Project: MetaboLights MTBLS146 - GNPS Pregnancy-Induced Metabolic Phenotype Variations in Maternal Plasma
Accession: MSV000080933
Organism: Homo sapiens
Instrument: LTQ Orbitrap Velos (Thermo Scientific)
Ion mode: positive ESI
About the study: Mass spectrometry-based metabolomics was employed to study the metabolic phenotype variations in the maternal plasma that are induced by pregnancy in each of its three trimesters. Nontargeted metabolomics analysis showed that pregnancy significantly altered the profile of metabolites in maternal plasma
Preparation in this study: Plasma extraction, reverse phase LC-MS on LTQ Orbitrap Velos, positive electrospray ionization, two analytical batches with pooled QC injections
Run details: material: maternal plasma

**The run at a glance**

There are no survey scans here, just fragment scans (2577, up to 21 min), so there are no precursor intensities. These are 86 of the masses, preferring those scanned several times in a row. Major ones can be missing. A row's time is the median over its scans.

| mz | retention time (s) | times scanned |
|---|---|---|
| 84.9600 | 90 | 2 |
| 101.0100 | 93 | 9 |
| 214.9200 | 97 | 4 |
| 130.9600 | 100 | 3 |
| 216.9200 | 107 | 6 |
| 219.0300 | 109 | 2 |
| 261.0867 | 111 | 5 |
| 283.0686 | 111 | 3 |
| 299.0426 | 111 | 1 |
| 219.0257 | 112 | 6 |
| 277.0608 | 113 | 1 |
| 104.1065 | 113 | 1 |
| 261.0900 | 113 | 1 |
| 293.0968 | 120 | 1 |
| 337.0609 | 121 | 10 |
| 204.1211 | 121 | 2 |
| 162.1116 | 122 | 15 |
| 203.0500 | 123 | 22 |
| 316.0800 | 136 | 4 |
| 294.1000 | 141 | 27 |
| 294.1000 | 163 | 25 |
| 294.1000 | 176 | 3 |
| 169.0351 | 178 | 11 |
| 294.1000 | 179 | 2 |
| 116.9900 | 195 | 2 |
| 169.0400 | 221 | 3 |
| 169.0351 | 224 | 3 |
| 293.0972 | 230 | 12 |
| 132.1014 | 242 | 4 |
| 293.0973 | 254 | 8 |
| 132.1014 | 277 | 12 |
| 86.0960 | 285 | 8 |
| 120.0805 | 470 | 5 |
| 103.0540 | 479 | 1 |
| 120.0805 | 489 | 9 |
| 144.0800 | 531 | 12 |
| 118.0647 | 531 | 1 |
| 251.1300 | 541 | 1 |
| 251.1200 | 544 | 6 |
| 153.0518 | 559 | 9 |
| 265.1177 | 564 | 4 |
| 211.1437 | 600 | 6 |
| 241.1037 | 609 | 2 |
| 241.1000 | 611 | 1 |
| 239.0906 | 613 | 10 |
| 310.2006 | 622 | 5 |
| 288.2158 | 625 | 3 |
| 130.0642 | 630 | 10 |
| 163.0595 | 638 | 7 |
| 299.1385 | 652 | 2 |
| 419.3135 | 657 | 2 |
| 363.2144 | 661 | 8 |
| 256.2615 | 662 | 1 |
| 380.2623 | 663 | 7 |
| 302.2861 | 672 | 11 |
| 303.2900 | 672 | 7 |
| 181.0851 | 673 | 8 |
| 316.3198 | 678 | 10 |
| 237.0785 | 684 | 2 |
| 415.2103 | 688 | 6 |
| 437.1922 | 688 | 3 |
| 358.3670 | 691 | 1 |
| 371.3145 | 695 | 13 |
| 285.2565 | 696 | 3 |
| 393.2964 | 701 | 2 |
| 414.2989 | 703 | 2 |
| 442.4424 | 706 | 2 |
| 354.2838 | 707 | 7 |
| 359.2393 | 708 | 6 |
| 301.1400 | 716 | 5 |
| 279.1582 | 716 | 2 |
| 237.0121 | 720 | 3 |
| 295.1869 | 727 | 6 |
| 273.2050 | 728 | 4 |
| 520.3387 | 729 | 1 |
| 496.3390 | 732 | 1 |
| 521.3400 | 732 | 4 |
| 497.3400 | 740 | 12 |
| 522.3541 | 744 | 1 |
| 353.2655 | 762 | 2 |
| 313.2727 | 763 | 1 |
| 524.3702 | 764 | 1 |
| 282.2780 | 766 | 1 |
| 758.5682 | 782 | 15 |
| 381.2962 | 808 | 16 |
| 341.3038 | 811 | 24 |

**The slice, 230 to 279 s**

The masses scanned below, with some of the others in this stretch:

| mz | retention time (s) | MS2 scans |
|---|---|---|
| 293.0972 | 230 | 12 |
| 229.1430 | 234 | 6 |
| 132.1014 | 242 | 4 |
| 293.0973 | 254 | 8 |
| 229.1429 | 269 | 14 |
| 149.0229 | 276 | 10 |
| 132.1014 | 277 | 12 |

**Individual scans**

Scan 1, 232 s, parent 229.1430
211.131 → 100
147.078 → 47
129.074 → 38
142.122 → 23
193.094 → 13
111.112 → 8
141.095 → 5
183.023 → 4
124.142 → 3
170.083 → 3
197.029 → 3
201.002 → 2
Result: Tentative composition C12H21O4+. A better scan would help confirm this. Some main peaks are unassigned, so the spectrum may be mixed.

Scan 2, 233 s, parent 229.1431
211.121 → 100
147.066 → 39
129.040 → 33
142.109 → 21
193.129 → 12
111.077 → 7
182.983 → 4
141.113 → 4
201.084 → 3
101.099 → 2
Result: The ion is C12H21O4+. A better scan would help confirm this. Some main peaks are unassigned, so the spectrum may be mixed.

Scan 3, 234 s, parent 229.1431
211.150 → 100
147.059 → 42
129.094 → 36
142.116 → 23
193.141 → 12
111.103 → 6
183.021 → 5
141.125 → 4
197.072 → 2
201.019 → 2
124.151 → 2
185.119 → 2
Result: Tentative composition C12H21O4+. A better scan would help confirm this. Some main peaks are unassigned, so the spectrum may be mixed.

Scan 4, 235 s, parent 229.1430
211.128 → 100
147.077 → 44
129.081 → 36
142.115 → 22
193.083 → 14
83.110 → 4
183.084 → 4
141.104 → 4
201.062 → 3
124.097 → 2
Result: Tentative composition C12H21O4+. A better scan would help confirm this. Some main peaks are unassigned, so the spectrum may be mixed.

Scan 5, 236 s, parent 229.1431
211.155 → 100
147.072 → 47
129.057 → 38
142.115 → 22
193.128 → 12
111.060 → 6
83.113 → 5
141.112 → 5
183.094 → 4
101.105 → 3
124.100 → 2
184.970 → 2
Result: Tentative composition C12H21O4+. A better scan would help confirm this. Some main peaks are unassigned, so the spectrum may be mixed.

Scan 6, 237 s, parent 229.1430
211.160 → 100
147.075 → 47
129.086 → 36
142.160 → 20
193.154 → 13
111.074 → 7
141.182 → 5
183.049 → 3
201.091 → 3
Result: Tentative composition C12H21O4+. A better scan would help confirm this. Some main peaks are unassigned, so the spectrum may be mixed.

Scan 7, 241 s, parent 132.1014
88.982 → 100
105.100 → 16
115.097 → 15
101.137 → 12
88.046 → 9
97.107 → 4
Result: Tentative composition C6H14NO2+. A better scan would help confirm this. Some main peaks are unassigned, so the spectrum may be mixed.

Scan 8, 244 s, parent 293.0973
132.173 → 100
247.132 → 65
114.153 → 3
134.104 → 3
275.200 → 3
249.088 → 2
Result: Tentative composition C10H17N2O8+. This ion alone may not settle the call. Some main peaks are unassigned, so the spectrum may be mixed.

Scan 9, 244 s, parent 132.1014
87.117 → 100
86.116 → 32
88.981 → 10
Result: Tentative composition C6H14NO2+. A better scan would help confirm this. Some main peaks are unassigned, so the spectrum may be mixed.

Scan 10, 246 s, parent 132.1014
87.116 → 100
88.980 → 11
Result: Tentative composition C6H14NO2+. A better scan would help confirm this. Some main peaks are unassigned, so the spectrum may be mixed.

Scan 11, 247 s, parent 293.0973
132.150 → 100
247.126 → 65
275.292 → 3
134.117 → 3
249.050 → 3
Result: Tentative composition C10H17N2O8+. This ion alone may not settle the call. Some main peaks are unassigned, so the spectrum may be mixed.

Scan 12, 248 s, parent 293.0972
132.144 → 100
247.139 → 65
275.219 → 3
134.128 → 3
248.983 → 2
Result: Tentative composition C10H17N2O8+. This ion alone may not settle the call. Some main peaks are unassigned, so the spectrum may be mixed.

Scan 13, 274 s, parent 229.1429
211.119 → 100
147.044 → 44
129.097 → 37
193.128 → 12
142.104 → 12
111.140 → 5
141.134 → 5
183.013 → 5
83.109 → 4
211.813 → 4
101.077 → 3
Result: Tentative composition C12H21O4+. A better scan would help confirm this. Some main peaks are unassigned, so the spectrum may be mixed.

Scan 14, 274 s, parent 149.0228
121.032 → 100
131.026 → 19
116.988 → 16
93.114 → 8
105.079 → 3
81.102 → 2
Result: Tentative composition C8H5O3+. A better scan would help confirm this. Some main peaks are unassigned, so the spectrum may be mixed.

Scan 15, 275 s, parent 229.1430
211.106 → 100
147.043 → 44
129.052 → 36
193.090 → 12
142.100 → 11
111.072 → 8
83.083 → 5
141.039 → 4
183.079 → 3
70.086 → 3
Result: Tentative composition C12H21O4+. A better scan would help confirm this. Some main peaks are unassigned, so the spectrum may be mixed.

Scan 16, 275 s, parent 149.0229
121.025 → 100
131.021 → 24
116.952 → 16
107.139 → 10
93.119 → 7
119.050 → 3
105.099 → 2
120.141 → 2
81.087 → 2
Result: Tentative composition C8H5O3+. A better scan would help confirm this.

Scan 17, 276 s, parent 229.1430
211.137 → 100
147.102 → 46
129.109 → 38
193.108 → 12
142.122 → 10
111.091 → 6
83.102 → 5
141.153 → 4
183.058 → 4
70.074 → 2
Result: Tentative composition C12H21O4+. A better scan would help confirm this. Some main peaks are unassigned, so the spectrum may be mixed.

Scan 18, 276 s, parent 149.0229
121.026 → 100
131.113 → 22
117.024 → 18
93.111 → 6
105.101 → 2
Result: The ion is C8H5O3+. A better scan would help confirm this.

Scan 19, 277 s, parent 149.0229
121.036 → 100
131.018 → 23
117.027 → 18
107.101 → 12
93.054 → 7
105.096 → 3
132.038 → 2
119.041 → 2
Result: Tentative composition C8H5O3+. A better scan would help confirm this. Some main peaks are unassigned, so the spectrum may be mixed.

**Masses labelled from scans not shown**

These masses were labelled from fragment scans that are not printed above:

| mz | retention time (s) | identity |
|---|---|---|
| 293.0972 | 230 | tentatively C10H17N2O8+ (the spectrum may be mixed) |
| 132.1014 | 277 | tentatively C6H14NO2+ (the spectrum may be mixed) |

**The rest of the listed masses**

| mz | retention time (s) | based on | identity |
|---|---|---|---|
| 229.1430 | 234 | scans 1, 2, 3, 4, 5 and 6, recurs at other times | tentatively C12H21O4+ (the spectrum may be mixed) (perhaps background, or a peak's tail) |
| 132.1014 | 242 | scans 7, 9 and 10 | tentatively C6H14NO2+ (the spectrum may be mixed) |
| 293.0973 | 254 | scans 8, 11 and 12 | tentatively C10H17N2O8+ (the spectrum may be mixed) |
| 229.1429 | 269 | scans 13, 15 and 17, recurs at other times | tentatively C12H21O4+ (the spectrum may be mixed) (perhaps background, or a peak's tail) |
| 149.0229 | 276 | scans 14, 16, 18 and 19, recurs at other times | tentatively C8H5O3+ (the spectrum may be mixed) (perhaps background, or a peak's tail) |